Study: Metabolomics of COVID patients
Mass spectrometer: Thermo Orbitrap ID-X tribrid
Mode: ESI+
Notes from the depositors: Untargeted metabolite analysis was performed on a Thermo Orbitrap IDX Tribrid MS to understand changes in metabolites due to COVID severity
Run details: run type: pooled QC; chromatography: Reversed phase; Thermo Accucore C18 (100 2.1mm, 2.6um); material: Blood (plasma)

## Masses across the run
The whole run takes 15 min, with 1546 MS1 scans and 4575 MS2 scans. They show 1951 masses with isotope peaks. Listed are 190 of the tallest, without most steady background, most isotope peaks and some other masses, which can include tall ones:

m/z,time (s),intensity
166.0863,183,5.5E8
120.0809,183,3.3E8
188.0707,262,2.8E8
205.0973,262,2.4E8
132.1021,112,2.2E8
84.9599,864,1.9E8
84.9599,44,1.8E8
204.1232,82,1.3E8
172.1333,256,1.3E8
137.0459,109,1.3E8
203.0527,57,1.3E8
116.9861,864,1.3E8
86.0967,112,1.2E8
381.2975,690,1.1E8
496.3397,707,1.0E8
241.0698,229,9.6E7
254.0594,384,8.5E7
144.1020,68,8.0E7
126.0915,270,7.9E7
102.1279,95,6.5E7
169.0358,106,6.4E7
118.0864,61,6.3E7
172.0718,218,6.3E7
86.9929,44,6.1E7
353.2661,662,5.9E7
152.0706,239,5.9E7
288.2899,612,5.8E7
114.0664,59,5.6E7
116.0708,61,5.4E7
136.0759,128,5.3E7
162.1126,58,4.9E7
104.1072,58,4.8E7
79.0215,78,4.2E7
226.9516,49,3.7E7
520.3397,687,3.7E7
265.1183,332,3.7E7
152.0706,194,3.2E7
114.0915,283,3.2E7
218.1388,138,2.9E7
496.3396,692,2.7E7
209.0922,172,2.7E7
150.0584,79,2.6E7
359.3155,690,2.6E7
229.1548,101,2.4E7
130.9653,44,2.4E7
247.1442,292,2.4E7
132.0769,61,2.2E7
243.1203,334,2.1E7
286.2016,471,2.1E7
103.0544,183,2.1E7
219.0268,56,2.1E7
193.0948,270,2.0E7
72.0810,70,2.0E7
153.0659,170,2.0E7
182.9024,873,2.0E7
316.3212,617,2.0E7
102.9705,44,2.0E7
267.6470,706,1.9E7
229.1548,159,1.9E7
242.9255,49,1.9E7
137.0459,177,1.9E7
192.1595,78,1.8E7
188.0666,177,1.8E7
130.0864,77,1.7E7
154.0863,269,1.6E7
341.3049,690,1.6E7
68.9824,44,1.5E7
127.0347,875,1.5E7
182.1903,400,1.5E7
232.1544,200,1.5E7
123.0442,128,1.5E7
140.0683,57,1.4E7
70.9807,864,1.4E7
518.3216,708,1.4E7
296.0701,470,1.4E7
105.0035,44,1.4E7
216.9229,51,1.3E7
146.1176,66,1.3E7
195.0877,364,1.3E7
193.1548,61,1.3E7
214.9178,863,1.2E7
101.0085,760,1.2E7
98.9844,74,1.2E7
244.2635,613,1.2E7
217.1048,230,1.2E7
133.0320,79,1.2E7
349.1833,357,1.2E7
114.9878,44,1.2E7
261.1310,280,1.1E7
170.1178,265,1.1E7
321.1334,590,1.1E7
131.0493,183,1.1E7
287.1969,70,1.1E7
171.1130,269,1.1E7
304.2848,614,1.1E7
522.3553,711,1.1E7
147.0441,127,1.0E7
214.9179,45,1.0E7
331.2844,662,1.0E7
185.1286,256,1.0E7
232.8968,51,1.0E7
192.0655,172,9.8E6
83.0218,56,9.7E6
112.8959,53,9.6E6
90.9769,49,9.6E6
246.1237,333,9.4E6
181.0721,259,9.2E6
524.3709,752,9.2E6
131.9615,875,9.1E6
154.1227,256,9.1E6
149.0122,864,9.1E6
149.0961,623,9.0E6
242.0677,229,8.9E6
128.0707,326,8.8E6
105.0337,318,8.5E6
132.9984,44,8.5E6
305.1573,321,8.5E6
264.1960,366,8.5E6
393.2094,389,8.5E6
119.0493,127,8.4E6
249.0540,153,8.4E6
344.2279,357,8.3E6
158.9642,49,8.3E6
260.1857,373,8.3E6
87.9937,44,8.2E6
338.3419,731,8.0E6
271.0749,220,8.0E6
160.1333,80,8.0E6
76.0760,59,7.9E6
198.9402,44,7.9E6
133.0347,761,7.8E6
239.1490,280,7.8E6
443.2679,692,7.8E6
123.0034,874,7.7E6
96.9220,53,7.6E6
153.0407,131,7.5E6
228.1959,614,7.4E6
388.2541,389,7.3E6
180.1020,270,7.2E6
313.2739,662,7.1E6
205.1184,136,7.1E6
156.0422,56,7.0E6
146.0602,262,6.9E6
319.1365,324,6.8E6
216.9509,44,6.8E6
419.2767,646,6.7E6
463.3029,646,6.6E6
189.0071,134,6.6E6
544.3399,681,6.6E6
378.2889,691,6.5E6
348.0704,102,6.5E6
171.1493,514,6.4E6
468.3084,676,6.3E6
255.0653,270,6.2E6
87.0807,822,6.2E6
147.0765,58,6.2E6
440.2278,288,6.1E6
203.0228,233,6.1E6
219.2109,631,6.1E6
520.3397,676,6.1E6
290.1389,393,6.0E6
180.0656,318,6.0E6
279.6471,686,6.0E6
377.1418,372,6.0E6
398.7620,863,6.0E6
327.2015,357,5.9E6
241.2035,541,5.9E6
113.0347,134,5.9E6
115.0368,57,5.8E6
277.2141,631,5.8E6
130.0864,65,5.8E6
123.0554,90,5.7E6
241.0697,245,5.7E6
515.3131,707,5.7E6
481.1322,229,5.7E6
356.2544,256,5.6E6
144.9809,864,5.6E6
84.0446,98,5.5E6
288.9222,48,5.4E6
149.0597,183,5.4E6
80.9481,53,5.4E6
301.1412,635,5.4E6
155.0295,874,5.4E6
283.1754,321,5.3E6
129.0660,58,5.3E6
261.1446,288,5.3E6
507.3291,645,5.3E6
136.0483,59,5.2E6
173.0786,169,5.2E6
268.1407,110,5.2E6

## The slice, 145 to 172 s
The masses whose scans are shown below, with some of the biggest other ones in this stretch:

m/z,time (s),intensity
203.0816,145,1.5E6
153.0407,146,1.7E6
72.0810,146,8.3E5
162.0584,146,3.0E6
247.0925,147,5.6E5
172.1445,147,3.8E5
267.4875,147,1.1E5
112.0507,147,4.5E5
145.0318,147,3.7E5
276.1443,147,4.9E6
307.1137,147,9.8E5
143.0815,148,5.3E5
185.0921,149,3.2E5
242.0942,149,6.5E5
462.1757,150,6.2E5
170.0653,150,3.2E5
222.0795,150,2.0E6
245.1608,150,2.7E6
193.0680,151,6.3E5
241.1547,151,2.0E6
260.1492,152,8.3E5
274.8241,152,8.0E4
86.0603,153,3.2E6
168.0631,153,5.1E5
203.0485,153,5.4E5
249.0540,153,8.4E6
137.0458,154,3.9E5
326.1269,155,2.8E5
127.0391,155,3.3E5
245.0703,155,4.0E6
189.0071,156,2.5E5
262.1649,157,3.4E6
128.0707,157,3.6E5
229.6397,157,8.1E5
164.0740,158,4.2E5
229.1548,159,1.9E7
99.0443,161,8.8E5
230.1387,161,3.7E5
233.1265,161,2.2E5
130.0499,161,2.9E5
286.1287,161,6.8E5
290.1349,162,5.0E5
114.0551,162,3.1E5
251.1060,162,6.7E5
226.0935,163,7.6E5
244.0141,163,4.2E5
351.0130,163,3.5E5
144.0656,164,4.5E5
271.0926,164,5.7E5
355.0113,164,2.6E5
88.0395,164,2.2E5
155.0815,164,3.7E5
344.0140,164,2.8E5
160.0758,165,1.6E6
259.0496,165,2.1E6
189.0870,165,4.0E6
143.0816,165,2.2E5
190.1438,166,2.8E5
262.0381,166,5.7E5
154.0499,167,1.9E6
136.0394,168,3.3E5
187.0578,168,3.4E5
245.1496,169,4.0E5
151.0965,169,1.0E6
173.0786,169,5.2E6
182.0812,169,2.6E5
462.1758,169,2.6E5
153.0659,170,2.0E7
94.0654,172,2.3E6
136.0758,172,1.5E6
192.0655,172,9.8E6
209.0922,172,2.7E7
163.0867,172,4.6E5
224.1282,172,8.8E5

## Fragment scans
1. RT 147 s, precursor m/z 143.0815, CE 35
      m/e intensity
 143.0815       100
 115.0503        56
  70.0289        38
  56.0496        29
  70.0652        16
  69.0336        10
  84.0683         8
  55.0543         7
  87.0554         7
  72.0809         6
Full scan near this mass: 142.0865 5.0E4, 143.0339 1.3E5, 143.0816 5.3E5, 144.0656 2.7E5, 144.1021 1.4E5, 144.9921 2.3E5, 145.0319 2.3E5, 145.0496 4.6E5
C6H11N2O2+; most likely C6H10N2O2 as [M+H]+. No structure assigned.
Ranked candidates for C6H10N2O2 [M+H]+: 0.28 1-ethylpiperazine-2,3-dione, CCN1CCNC(=O)C1=O; 0.72 other
Annotated peaks: 55.0543: C4H7+ loss of C2H4N2O2; 56.0496: C3H6N+ loss of C3H5NO2; 69.0336: C4H5O+ loss of C2H6N2O; 70.0289: C3H4NO+ loss of C3H7NO; 70.0652: C4H8N+ loss of C2H3NO2; 72.0809: C4H10N+ loss of C2HNO2; 87.0554: C3H7N2O+ loss of C3H4O; 115.0503: C4H7N2O2+ loss of C2H4; 143.0815: C6H11N2O2+ precursor

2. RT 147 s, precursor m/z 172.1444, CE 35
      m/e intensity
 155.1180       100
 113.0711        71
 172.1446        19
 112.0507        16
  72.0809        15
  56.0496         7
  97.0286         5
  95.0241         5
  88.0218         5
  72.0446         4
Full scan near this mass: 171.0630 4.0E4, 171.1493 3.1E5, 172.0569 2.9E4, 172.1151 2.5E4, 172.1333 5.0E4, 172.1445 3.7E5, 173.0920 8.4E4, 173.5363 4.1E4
C8H18N3O+; most likely C8H17N3O as [M+H]+. No structure assigned.
Annotated peaks: 56.0496: C3H6N+ loss of C5H12N2O; 72.0446: C3H6NO+ loss of C5H12N2; 72.0809: C4H10N+ loss of C4H8N2O; 113.0711: C5H9N2O+ loss of C3H9N; 155.1180: C8H15N2O+ loss of NH3; 172.1446: C8H18N3O+ precursor

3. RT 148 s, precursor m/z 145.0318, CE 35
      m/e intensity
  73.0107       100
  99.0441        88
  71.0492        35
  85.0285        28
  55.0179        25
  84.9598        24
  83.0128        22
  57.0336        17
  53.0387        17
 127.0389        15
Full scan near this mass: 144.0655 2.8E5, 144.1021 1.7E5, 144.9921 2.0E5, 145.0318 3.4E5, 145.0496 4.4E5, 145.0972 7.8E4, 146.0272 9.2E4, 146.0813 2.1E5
Ion formula probably C6H9O2S+. The spectrum may be mixed.
Ranked candidates for C6H8O2S [M+H]+: 0.08 prop-2-enylsulfanyl prop-2-enoate, C=CCSOC(=O)C=C; 0.07 3-sulfanylprop-2-enyl prop-2-enoate, C=CC(=O)OCC=CS; 0.85 other
Annotated peaks: 53.0387: C4H5+ loss of C2H4O2S; 55.0179: C3H3O+ loss of C3H6OS; 57.0336: C3H5O+ loss of C3H4OS; 71.0492: C4H7O+ loss of C2H2OS; 73.0107: C3H5S+ loss of C3H4O2; 83.0128: C4H3O2+ loss of C2H6S; 85.0285: C4H5O2+ loss of C2H4S; 99.0441: C5H7O2+ loss of CH2S

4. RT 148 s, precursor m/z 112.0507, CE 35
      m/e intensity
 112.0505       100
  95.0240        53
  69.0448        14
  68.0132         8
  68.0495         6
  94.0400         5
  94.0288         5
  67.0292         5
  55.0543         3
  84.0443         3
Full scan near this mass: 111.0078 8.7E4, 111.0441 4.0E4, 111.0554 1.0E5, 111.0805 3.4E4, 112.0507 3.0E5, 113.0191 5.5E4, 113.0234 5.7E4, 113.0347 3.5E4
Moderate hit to Cytosine, Nc1ccnc(=O)[nH]1; C4H5N3O as [M+H]+. The formula is firmer than the structure.
Annotated peaks: 67.0292: C3H3N2+ loss of CH3NO; 68.0132: C3H2NO+ loss of CH4N2; 69.0448: C3H5N2+ loss of HNCO; 94.0400: C4H4N3+ loss of H2O; 95.0240: C4H3N2O+ loss of NH3; 112.0505: C4H6N3O+ precursor

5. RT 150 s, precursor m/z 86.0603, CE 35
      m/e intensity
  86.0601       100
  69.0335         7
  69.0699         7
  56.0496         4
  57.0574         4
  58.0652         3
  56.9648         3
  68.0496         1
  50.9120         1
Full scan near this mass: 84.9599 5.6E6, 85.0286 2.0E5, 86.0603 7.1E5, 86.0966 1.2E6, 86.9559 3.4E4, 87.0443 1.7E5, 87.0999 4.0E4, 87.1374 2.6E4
Ion formula C4H8NO+; adduct and structure open. Possibly formed in the source.
Annotated peaks: 56.0496: C3H6N+ loss of CH2O; 58.0652: C3H8N+ loss of CO; 68.0496: C4H6N+ loss of H2O; 69.0335: C4H5O+ loss of NH3; 86.0601: C4H8NO+ precursor

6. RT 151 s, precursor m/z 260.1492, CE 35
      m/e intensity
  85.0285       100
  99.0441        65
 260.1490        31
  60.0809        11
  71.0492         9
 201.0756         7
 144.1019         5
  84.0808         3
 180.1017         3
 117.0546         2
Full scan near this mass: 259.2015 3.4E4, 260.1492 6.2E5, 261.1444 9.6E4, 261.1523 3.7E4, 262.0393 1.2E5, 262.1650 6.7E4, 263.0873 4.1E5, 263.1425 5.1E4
Level 3: CAR 5:1;O | C12H21NO5 | [M+H]+.
Annotated peaks: 60.0809: C3H10N+; 71.0492: C4H7O+ loss of C8H15NO4; 85.0285: C4H5O2+ loss of C8H17NO3; 99.0441: C5H7O2+ loss of C7H15NO3; 144.1019: C7H14NO2+ loss of C5H8O3; 201.0756: C9H13O5+ loss of C3H9N; 260.1490: C12H22NO5+ precursor

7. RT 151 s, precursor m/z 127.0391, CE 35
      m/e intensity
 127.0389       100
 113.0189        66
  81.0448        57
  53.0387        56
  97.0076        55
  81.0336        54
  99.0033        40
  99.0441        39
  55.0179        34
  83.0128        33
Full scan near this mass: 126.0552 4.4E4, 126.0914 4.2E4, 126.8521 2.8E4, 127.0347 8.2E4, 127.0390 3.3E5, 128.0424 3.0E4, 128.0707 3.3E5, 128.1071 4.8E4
Ion formula C6H7O3+; adduct and structure open.
Annotated peaks: 53.0387: C4H5+ loss of C2H2O3; 55.0179: C3H3O+ loss of C3H4O2; 81.0336: C5H5O+ loss of CH2O2; 83.0128: C4H3O2+ loss of C2H4O; 99.0441: C5H7O2+ loss of CO; 127.0389: C6H7O3+ precursor

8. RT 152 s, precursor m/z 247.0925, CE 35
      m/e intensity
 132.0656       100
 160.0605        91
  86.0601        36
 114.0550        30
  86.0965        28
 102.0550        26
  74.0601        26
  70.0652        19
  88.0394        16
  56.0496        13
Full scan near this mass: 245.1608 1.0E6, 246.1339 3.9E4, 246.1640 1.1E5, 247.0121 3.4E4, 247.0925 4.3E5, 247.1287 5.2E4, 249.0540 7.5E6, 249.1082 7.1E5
Ion formula C9H15N2O6+; adduct and structure open. Likely class: Carboxylic acids and derivatives.
Ranked candidates: 0.17 O=C(O)CN(CO)CCN(CC(=O)O)CC(=O)O as [M+H-H2O]+; 0.06 C=[N+](CCN(CC(=O)O)CC(=O)O)CC(=O)O as [M]+; 0.77 other
Annotated peaks: 56.0496: C3H6N+ loss of C6H9NO6; 70.0652: C4H8N+ loss of C5H7NO6; 74.0601: C3H8NO+ loss of C6H7NO5; 86.0601: C4H8NO+ loss of C5H7NO5; 86.0965: C5H12N+ loss of C4H3NO6; 88.0394: C3H6NO2+ loss of C6H9NO4; 102.0550: C4H8NO2+ loss of C5H7NO4; 114.0550: C5H8NO2+ loss of C4H7NO4; 132.0656: C5H10NO3+ loss of C4H5NO3; 160.0605: C6H10NO4+ loss of C3H5NO2

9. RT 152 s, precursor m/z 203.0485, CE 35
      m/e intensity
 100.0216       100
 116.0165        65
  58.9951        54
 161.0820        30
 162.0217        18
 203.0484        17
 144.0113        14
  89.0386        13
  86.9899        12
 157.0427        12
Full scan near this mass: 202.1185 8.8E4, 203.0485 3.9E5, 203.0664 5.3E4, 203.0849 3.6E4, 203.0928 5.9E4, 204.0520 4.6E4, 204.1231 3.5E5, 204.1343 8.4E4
Ion formula C7H11N2O3S+; adduct and structure open. Likely class: Carboxylic acids and derivatives.
Ranked candidates for C7H10N2O3S [M+H]+: 0.19 CC1=NC(C(=O)NCC(=O)O)CS1 (in silico); 0.81 other
Annotated peaks: 58.9951: C2H3S+ loss of C5H8N2O3; 86.9899: C3H3OS+ loss of C4H8N2O2; 89.0386: C7H5+; 100.0216: C4H6NS+ loss of C3H5NO3; 116.0165: C4H6NOS+ loss of C3H5NO2; 144.0113: C5H6NO2S+ loss of C2H5NO; 157.0427: C6H9N2OS+ loss of CH2O2; 162.0217: C5H8NO3S+ loss of C2H3N; 203.0484: C7H11N2O3S+ precursor

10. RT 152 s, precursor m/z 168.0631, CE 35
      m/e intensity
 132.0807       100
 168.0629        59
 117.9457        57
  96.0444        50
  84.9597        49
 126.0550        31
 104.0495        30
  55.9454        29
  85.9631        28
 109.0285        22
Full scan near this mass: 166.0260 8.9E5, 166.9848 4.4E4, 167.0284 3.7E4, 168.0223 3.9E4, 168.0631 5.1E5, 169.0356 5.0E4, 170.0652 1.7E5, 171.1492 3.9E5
Ion formula C6H11NNaO3+; adduct and structure open. Another ion of the same compound would help confirm this. Much of the strong signal is not assigned to this ion.

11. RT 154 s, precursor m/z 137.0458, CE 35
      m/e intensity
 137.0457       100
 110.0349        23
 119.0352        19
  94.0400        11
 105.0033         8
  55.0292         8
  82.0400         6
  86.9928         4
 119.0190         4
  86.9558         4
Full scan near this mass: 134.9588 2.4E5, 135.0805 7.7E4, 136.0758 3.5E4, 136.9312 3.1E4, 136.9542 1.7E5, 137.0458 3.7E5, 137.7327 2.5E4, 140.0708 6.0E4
C5H5N4O+; most likely C5H4N4O as [M+H]+. No structure assigned.
Ranked candidates for C5H4N4O [M+H]+: 0.26 Hypoxanthine, Oc1ncnc2nc[nH]c12; 0.08 Allopurinol, Oc1ncnc2n[nH]cc12; 0.04 1H-imidazo[1,5-a][1,3,5]triazin-2-one, O=c1ncn2cncc2[nH]1; 0.03 8H-purin-2-ol, Oc1ncc2c(n1)=NCN=2; 0.59 other
Annotated peaks: 55.0292: C2H3N2+ loss of C3H2N2O; 82.0400: C3H4N3+ loss of C2HNO; 94.0400: C4H4N3+ loss of HNCO; 110.0349: C4H4N3O+ loss of HCN; 119.0352: C5H3N4+ loss of H2O; 137.0457: C5H5N4O+ precursor

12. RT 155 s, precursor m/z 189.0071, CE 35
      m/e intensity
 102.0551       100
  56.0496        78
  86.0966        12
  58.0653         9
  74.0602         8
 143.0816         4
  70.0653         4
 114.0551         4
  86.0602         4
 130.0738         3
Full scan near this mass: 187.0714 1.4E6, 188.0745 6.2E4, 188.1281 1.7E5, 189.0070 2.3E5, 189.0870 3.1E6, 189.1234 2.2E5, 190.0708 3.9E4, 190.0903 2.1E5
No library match. Formula: undetermined. Low-mass fragments fit 56.0496 C3H6N+. The spectrum may be mixed.

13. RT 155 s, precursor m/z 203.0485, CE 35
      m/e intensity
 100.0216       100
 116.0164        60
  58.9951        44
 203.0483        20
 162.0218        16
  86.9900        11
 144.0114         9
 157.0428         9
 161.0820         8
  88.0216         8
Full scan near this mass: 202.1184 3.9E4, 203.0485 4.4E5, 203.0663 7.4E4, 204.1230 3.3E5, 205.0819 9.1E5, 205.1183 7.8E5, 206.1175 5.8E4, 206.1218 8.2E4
C7H11N2O3S+; most likely C7H10N2O3S as [M+H]+. No structure assigned.
Ranked candidates for C7H10N2O3S [M+H]+: 0.19 CC1=NC(C(=O)NCC(=O)O)CS1 (in silico); 0.81 other
Annotated peaks: 58.9951: C2H3S+ loss of C5H8N2O3; 86.9900: C3H3OS+ loss of C4H8N2O2; 88.0216: C3H6NS+ loss of C4H5NO3; 100.0216: C4H6NS+ loss of C3H5NO3; 116.0164: C4H6NOS+ loss of C3H5NO2; 144.0114: C5H6NO2S+ loss of C2H5NO; 157.0428: C6H9N2OS+ loss of CH2O2; 162.0218: C5H8NO3S+ loss of C2H3N; 203.0483: C7H11N2O3S+ precursor

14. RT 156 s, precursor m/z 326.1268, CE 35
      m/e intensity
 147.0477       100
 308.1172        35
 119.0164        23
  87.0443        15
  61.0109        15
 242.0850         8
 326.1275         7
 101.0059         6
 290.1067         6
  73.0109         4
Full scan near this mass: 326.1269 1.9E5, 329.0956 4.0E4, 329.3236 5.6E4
C12H24NO7S+; most likely C12H23NO7S as [M+H]+. No structure assigned.
Annotated peaks: 61.0109: C2H5S+; 73.0109: C3H5S+; 87.0443: C4H7O2+; 101.0059: C4H5OS+; 119.0164: C4H7O2S+; 147.0477: C6H11O2S+ loss of C6H13NO5; 242.0850: C11H16NO3S+; 290.1067: C12H20NO5S+ loss of 2 H2O; 308.1172: C12H22NO6S+ loss of H2O; 326.1275: C12H24NO7S+ precursor

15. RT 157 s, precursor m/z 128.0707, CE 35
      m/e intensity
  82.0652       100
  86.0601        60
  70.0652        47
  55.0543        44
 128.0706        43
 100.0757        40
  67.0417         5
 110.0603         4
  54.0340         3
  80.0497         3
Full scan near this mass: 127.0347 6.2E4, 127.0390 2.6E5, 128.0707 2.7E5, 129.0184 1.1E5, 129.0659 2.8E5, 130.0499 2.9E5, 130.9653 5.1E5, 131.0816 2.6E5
Ion formula C6H10NO2+; adduct and structure open.
Annotated peaks: 55.0543: C4H7+ loss of C2H3NO2; 70.0652: C4H8N+ loss of C2H2O2; 82.0652: C5H8N+ loss of CH2O2; 86.0601: C4H8NO+ loss of C2H2O; 100.0757: C5H10NO+ loss of CO; 110.0603: C6H8NO+ loss of H2O; 128.0706: C6H10NO2+ precursor

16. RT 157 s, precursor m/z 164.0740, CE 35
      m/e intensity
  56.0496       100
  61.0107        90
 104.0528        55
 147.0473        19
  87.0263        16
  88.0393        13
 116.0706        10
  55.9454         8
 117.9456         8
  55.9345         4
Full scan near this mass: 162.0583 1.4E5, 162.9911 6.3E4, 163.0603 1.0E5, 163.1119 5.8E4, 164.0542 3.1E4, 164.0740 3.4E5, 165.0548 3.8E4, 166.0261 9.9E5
[M+H]+ of C6H13NO2S. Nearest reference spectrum Methionine methyl ester, COC(=O)C(N)CCSC; the fit is partial, so an isomer is as likely.
Annotated peaks: 56.0496: C3H6N+ loss of C3H8O2S; 61.0107: C2H5S+ loss of C4H9NO2; 87.0263: C4H7S+ loss of C2H7NO2; 88.0393: C3H6NO2+ loss of C3H8S; 104.0528: C4H10NS+ loss of C2H4O2; 116.0706: C5H10NO2+ loss of CH4S; 147.0473: C6H11O2S+ loss of NH3

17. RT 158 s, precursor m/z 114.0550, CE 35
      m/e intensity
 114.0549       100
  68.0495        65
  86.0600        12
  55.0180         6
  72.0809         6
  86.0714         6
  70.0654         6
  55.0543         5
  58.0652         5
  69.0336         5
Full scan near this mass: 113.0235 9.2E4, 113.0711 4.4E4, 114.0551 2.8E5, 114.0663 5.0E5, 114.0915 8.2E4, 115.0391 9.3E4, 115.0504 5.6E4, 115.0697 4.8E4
Ion formula C5H8NO2+; adduct and structure open. Likely class: Carboxylic acids and derivatives.
Ranked candidates: 0.34 1-Pyrroline-5-carboxylic acid, O=C(O)C1CCC=N1 as [M+H]+; 0.05 4-hydroxyproline, O=C(O)C1CC(O)CN1 as [M+H-H2O]+; 0.04 Propargylglycine, C#CCC(N)C(=O)O as [M+H]+; 0.03 Acetic acid, 2-(prop-2-ynylamino)-, C#CCNCC(=O)O as [M+H]+; 0.54 other
Annotated peaks: 55.0180: C3H3O+ loss of C2H5NO; 55.0543: C4H7+ loss of CHNO2; 58.0652: C3H8N+ loss of C2O2; 68.0495: C4H6N+ loss of CH2O2; 69.0336: C4H5O+ loss of CH3NO; 70.0654: C4H8N+ loss of CO2; 86.0600: C4H8NO+ loss of CO; 114.0549: C5H8NO2+ precursor

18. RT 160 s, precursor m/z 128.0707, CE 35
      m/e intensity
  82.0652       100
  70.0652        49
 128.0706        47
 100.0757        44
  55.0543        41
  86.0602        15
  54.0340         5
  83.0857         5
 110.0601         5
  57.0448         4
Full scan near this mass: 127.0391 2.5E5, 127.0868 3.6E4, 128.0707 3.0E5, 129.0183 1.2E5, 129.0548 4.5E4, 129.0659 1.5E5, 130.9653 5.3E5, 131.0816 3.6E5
Ion formula C6H10NO2+; adduct and structure open.
Annotated peaks: 54.0340: C3H4N+ loss of C3H6O2; 55.0543: C4H7+ loss of C2H3NO2; 70.0652: C4H8N+ loss of C2H2O2; 82.0652: C5H8N+ loss of CH2O2; 86.0602: C4H8NO+ loss of C2H2O; 100.0757: C5H10NO+ loss of CO; 110.0601: C6H8NO+ loss of H2O; 128.0706: C6H10NO2+ precursor

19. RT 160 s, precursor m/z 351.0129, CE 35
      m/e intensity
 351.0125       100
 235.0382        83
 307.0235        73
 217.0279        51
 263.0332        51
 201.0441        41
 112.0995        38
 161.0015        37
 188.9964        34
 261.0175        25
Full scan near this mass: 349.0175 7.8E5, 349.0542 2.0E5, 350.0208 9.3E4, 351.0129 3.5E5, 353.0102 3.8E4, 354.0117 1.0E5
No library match. Formula candidates: C10H11N2O10S+, score 0.24. Neutral losses: CO2 to 307.0235.

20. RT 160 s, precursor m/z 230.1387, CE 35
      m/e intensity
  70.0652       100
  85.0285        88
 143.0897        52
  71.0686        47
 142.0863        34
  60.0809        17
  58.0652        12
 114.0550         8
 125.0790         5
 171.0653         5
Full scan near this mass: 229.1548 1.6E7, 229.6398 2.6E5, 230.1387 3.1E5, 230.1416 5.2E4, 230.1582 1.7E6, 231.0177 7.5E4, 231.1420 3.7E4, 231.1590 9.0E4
Ion formula probably C11H20NO4+. The call may need more than this one scan. The spectrum may be mixed.
Annotated peaks: 58.0652: C3H8N+ loss of C8H12O4; 60.0809: C3H10N+ loss of C8H10O4; 70.0652: C4H8N+ loss of C7H12O4; 85.0285: C4H5O2+ loss of C7H15NO2; 114.0550: C5H8NO2+ loss of C6H12O2; 142.0863: C7H12NO2+ loss of C4H8O2; 171.0653: C8H11O4+ loss of C3H9N

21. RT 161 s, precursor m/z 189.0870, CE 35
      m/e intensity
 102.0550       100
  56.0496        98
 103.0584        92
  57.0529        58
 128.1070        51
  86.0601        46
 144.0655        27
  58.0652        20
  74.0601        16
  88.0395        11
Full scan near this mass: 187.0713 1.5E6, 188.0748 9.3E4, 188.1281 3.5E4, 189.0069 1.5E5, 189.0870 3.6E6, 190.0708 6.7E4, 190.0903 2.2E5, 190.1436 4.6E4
Ion formula C7H13N2O4+; adduct and structure open.
Annotated peaks: 56.0496: C3H6N+ loss of C4H7NO4; 58.0652: C3H8N+ loss of C4H5NO4; 74.0601: C3H8NO+ loss of C4H5NO3; 86.0601: C4H8NO+ loss of C3H5NO3; 88.0395: C3H6NO2+ loss of C4H7NO2; 102.0550: C4H8NO2+ loss of C3H5NO2; 144.0655: C6H10NO3+ loss of CH3NO

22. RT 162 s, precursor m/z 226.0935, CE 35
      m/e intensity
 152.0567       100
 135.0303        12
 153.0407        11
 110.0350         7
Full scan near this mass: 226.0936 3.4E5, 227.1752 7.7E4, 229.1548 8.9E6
Acyclovir, C8H11N5O3, [M+H]+, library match (level 2). SMILES Nc1nc(=O)c2ncn(COCCO)c2[nH]1.
Annotated peaks: 110.0350: C4H4N3O+ loss of C4H8N2O2; 135.0303: C5H3N4O+ loss of C3H9NO2; 152.0567: C5H6N5O+ protonated guanine; 153.0407: C5H5N4O2+ loss of C3H7NO

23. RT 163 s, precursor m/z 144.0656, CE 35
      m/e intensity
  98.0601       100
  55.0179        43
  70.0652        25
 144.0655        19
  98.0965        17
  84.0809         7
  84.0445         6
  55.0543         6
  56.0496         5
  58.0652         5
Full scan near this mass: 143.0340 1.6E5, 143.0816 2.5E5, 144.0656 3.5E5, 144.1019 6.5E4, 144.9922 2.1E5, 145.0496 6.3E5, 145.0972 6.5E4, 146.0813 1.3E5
Ion formula C6H10NO3+; adduct and structure open.
Annotated peaks: 55.0179: C3H3O+ loss of C3H7NO2; 55.0543: C4H7+ loss of C2H3NO3; 56.0496: C3H6N+ loss of C3H4O3; 58.0652: C3H8N+ loss of C3H2O3; 70.0652: C4H8N+ loss of C2H2O3; 84.0445: C4H6NO+ loss of C2H4O2; 98.0601: C5H8NO+ loss of CH2O2; 144.0655: C6H10NO3+ precursor

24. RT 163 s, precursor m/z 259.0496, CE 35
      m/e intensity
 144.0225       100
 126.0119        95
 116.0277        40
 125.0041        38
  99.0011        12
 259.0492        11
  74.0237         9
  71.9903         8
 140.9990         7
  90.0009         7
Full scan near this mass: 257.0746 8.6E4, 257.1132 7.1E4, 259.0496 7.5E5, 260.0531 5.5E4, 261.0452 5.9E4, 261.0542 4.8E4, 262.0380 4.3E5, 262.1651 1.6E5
C8H11N4O4S+; most likely C8H10N4O4S as [M+H]+. No structure assigned.
Ranked candidates for C8H10N4O4S [M+H]+: 0.20 CON=C(C(=O)NCC(=O)O)c1csc(N)n1 (in silico); 0.04 Nc1nc(C(C=O)=NOCC(N)C(=O)O)cs1; 0.76 other
Annotated peaks: 71.9903: C2H2NS+ loss of C6H9N3O4; 74.0237: C2H4NO2+ loss of C6H7N3O2S; 90.0009: C2H4NOS+ loss of C6H7N3O3; 99.0011: C3H3N2S+ loss of C5H8N2O4; 116.0277: C3H6N3S+ loss of C5H5NO4; 125.0041: C4H3N3S+•; 126.0119: C4H4N3S+ loss of C4H7NO4; 144.0225: C4H6N3OS+ loss of C4H5NO3; 259.0492: C8H11N4O4S+ precursor

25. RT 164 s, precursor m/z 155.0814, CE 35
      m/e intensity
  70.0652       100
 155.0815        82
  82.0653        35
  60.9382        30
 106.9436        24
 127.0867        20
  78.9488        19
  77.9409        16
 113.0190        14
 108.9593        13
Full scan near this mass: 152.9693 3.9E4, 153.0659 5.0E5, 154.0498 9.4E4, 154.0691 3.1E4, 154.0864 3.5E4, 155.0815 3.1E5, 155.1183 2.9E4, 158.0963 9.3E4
Ion formula C7H11N2O2+; adduct and structure open.
Annotated peaks: 70.0652: C4H8N+ loss of C3H3NO2; 82.0653: C5H8N+ loss of C2H3NO2; 127.0867: C6H11N2O+ loss of CO; 155.0815: C7H11N2O2+ precursor

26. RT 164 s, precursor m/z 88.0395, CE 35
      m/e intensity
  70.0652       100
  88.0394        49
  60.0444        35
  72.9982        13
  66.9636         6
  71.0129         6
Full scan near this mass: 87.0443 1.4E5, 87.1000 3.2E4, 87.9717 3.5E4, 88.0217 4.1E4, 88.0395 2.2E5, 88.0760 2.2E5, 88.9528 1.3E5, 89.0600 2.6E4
C3H6NO2+; most likely C3H5NO2 as [M+H]+. No structure assigned. The spectrum may be mixed.

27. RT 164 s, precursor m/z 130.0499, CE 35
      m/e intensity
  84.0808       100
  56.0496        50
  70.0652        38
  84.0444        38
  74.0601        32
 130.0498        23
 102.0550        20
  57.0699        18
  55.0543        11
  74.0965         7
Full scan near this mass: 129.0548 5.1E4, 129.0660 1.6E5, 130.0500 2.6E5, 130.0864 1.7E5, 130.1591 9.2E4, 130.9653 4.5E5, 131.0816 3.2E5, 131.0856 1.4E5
Ion formula C5H8NO3+; adduct and structure open. The spectrum may be mixed.
Ranked candidates: 0.14 Pyroglutamic acid, O=C1CCC(C(=O)O)N1 as [M+H]+; 0.11 glutamic acid, NC(CCC(=O)O)C(=O)O as [M+H-H2O]+; 0.05 4-Oxoproline, O=C1CNC(C(=O)O)C1 as [M+H]+; 0.70 other
Annotated peaks: 55.0543: C4H7+ loss of CHNO3; 56.0496: C3H6N+ loss of C2H2O3; 74.0601: C3H8NO+ loss of C2O2; 84.0444: C4H6NO+ loss of CH2O2; 102.0550: C4H8NO2+ loss of CO; 130.0498: C5H8NO3+ precursor

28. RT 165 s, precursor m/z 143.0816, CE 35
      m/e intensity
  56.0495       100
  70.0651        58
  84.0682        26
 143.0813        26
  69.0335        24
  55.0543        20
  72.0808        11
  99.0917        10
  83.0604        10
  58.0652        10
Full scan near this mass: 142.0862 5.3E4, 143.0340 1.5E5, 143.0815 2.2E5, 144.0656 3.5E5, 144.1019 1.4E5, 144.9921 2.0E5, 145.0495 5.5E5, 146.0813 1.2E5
Ion formula C6H11N2O2+; adduct and structure open.
Annotated peaks: 55.0543: C4H7+ loss of C2H4N2O2; 56.0495: C3H6N+ loss of C3H5NO2; 58.0652: C3H8N+ loss of C3H3NO2; 69.0335: C4H5O+ loss of C2H6N2O; 70.0651: C4H8N+ loss of C2H3NO2; 72.0808: C4H10N+ loss of C2HNO2; 83.0604: C4H7N2+ loss of C2H4O2; 99.0917: C5H11N2+ loss of CO2; 143.0813: C6H11N2O2+ precursor

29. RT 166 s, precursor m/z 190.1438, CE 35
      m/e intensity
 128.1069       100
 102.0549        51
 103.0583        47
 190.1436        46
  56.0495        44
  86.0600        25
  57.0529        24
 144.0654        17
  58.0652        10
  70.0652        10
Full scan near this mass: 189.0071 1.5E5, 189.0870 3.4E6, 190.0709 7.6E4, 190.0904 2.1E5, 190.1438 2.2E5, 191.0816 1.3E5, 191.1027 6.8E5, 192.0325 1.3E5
C9H20NO3+; most likely C9H19NO3 as [M+H]+. No structure assigned. The spectrum may be mixed.
Annotated peaks: 56.0495: C3H6N+ loss of C6H14O3; 58.0652: C3H8N+ loss of C6H12O3; 70.0652: C4H8N+ loss of C5H12O3; 86.0600: C4H8NO+ loss of C5H12O2; 102.0549: C4H8NO2+ loss of C5H12O; 128.1069: C7H14NO+ loss of C2H6O2; 190.1436: C9H20NO3+ precursor

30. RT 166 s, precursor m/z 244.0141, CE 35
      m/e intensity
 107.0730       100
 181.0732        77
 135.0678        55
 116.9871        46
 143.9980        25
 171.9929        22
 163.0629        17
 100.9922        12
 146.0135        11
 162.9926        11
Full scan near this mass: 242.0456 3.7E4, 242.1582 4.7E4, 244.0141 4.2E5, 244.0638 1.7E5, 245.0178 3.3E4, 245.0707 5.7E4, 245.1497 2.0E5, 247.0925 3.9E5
Probably not a sample metabolite as such: iron adduct ion, FeC7H12N2O4+. A better scan would help confirm this.

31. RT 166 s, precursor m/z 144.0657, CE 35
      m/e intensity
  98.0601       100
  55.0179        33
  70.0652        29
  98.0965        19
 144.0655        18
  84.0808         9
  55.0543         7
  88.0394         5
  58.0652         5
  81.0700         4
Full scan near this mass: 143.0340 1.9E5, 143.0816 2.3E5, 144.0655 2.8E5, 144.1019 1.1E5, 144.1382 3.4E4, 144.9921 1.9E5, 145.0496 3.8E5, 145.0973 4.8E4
Ion formula C6H10NO3+; adduct and structure open.
Annotated peaks: 55.0179: C3H3O+ loss of C3H7NO2; 55.0543: C4H7+ loss of C2H3NO3; 58.0652: C3H8N+ loss of C3H2O3; 70.0652: C4H8N+ loss of C2H2O3; 88.0394: C3H6NO2+ loss of C3H4O; 98.0601: C5H8NO+ loss of CH2O2; 144.0655: C6H10NO3+ precursor

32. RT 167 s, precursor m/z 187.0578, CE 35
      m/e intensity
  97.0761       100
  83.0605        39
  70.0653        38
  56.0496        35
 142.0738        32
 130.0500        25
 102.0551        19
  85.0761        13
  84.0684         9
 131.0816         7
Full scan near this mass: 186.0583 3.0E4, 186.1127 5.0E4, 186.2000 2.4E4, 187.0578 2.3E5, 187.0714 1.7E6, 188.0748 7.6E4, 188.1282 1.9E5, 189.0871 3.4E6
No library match. Formula: undetermined. Low-mass fragments fit 130.0500 C5H8NO3+, 83.0605 C4H7N2+, 56.0496 C3H6N+. The spectrum may be mixed.

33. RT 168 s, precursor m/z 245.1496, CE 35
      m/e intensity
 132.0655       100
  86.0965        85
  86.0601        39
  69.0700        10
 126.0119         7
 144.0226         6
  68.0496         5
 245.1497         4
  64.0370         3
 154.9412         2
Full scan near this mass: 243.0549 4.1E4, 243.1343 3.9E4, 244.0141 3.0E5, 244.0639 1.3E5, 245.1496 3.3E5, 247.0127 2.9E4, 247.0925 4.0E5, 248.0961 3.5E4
[M+H]+ of C11H20N2O4; a weak lead is CC(C)CC(N)C(=O)N1CC(O)CC1C(=O)O or something close to it. Likely class: Carboxylic acids and derivatives.
Annotated peaks: 68.0496: C4H6N+ loss of C7H15NO4; 69.0700: C5H9+ loss of C6H12N2O4; 86.0601: C4H8NO+ loss of C7H13NO3; 86.0965: C5H12N+ loss of C6H9NO4; 132.0655: C5H10NO3+ loss of C6H11NO; 245.1497: C11H21N2O4+ precursor

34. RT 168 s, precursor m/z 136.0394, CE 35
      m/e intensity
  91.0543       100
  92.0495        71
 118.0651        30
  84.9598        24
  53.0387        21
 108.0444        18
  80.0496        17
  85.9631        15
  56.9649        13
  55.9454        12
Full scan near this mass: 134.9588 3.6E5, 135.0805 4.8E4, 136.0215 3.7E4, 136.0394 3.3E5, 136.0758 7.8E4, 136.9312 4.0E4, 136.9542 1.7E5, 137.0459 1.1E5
Ion formula C7H6NO2+; adduct and structure open.

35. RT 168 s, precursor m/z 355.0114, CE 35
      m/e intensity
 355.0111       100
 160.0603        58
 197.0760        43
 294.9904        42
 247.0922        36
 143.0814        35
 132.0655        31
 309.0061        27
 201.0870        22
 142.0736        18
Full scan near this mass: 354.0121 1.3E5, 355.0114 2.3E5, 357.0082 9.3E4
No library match. Formula: undetermined. Neutral losses: CH2O2 to 309.0061, C2H4O2 to 294.9904. Low-mass fragments fit 143.0814 C6H11N2O2+, 132.0655 C5H10NO3+.

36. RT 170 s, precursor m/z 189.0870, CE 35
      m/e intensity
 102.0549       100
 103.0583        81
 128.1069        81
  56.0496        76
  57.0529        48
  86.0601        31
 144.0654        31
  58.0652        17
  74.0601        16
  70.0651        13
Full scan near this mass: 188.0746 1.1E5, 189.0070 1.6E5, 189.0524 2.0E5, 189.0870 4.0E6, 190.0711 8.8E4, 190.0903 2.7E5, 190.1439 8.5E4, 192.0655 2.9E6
Ion formula C7H13N2O4+; adduct and structure open.
Annotated peaks: 56.0496: C3H6N+ loss of C4H7NO4; 58.0652: C3H8N+ loss of C4H5NO4; 70.0651: C4H8N+ loss of C3H5NO4; 74.0601: C3H8NO+ loss of C4H5NO3; 86.0601: C4H8NO+ loss of C3H5NO3; 102.0549: C4H8NO2+ loss of C3H5NO2; 144.0654: C6H10NO3+ loss of CH3NO

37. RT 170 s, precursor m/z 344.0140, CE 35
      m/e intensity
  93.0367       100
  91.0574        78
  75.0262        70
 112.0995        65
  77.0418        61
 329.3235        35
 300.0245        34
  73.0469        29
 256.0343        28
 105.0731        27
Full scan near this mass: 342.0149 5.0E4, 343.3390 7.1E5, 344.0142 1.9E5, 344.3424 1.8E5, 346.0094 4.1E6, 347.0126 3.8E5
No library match. Formula: undetermined. Neutral losses: CO2 to 300.0245. The spectrum may be mixed.

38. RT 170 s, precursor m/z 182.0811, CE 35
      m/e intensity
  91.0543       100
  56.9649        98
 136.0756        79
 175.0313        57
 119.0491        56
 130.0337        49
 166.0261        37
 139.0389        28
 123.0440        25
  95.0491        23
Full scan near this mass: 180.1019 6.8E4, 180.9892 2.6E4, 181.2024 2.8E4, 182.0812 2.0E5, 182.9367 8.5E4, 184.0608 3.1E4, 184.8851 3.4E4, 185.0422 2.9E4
Ion formula C9H12NO3+; adduct and structure open. Likely class: Carboxylic acids and derivatives.
Ranked candidates for C9H11NO3 [M+H]+: 0.26 Tyrosine, NC(Cc1ccc(O)cc1)C(=O)O; 0.04 3-Hydroxyphenylalanine, NC(Cc1cccc(O)c1)C(=O)O; 0.04 o-Tyrosine, NC(Cc1ccccc1O)C(=O)O; 0.66 other
Annotated peaks: 91.0543: C7H7+ loss of C2H5NO3; 95.0491: C6H7O+ loss of C3H5NO2; 119.0491: C8H7O+ loss of CH5NO2; 123.0440: C7H7O2+ loss of C2H5NO; 136.0756: C8H10NO+ loss of CH2O2; 139.0389: C7H7O3+ loss of C2H5N

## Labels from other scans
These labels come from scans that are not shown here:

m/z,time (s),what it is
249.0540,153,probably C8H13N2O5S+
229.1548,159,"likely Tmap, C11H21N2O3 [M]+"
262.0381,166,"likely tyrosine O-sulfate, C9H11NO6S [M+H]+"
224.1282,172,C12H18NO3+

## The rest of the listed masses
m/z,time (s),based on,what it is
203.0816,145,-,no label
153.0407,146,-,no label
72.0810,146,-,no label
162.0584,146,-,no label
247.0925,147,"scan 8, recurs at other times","C9H15N2O6+ (perhaps background, or a peak's tail)"
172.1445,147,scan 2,probably C8H17N3O [M+H]+
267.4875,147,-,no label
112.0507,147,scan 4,"tentatively Cytosine or an isomer, C4H5N3O [M+H]+"
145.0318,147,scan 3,tentatively C6H9O2S+ (the spectrum may be mixed)
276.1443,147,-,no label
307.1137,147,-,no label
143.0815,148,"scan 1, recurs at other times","probably C6H10N2O2 [M+H]+ (perhaps background, or a peak's tail)"
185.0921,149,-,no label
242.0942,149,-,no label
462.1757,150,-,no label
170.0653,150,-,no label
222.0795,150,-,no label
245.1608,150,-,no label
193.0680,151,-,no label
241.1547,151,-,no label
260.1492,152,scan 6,"CAR 5:1;O, C12H21NO5 [M+H]+"
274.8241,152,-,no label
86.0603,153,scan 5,C4H8NO+
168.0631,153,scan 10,probably C6H11NNaO3+ (the spectrum may be mixed)
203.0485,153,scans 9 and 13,probably C7H10N2O3S [M+H]+
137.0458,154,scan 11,probably C5H4N4O [M+H]+
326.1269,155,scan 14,probably C12H23NO7S [M+H]+
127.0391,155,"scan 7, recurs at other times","C6H7O3+ (perhaps background, or a peak's tail)"
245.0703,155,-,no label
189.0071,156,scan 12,no label
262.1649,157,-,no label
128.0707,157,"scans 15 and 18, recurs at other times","C6H10NO2+ (perhaps background, or a peak's tail)"
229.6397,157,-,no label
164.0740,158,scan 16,"tentatively Methionine methyl ester or an isomer, C6H13NO2S [M+H]+"
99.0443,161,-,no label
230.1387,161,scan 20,tentatively C11H20NO4+ (the spectrum may be mixed)
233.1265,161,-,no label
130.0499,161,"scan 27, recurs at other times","C5H8NO3+ (the spectrum may be mixed) (perhaps background, or a peak's tail)"
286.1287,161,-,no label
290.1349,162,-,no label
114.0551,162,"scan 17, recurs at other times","C5H8NO2+ (perhaps background, or a peak's tail)"
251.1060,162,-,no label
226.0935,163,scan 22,"putatively Acyclovir, C8H11N5O3 [M+H]+"
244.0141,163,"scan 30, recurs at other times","probably an iron adduct ion (perhaps background, or a peak's tail)"
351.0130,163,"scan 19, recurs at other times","no label (perhaps background, or a peak's tail)"
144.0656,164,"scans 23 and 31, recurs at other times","C6H10NO3+ (perhaps background, or a peak's tail)"
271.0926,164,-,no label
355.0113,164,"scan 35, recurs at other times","no label (perhaps background, or a peak's tail)"
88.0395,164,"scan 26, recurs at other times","probably C3H5NO2 [M+H]+ (the spectrum may be mixed) (perhaps background, or a peak's tail)"
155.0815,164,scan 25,C7H11N2O2+
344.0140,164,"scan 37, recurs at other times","no label (perhaps background, or a peak's tail)"
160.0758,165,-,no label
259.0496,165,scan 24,probably C8H10N4O4S [M+H]+
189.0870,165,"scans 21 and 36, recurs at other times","C7H13N2O4+ (perhaps background, or a peak's tail)"
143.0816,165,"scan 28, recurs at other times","C6H11N2O2+ (perhaps background, or a peak's tail)"
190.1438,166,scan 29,probably C9H19NO3 [M+H]+ (the spectrum may be mixed)
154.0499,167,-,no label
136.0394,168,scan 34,probably C7H6NO2+
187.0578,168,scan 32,no label
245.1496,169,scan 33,"tentatively CC(C)CC(N)C(=O)N1CC(O)CC1C(=O)O or an isomer, C11H20N2O4 [M+H]+"
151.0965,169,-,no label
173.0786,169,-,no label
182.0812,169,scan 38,C9H12NO3+
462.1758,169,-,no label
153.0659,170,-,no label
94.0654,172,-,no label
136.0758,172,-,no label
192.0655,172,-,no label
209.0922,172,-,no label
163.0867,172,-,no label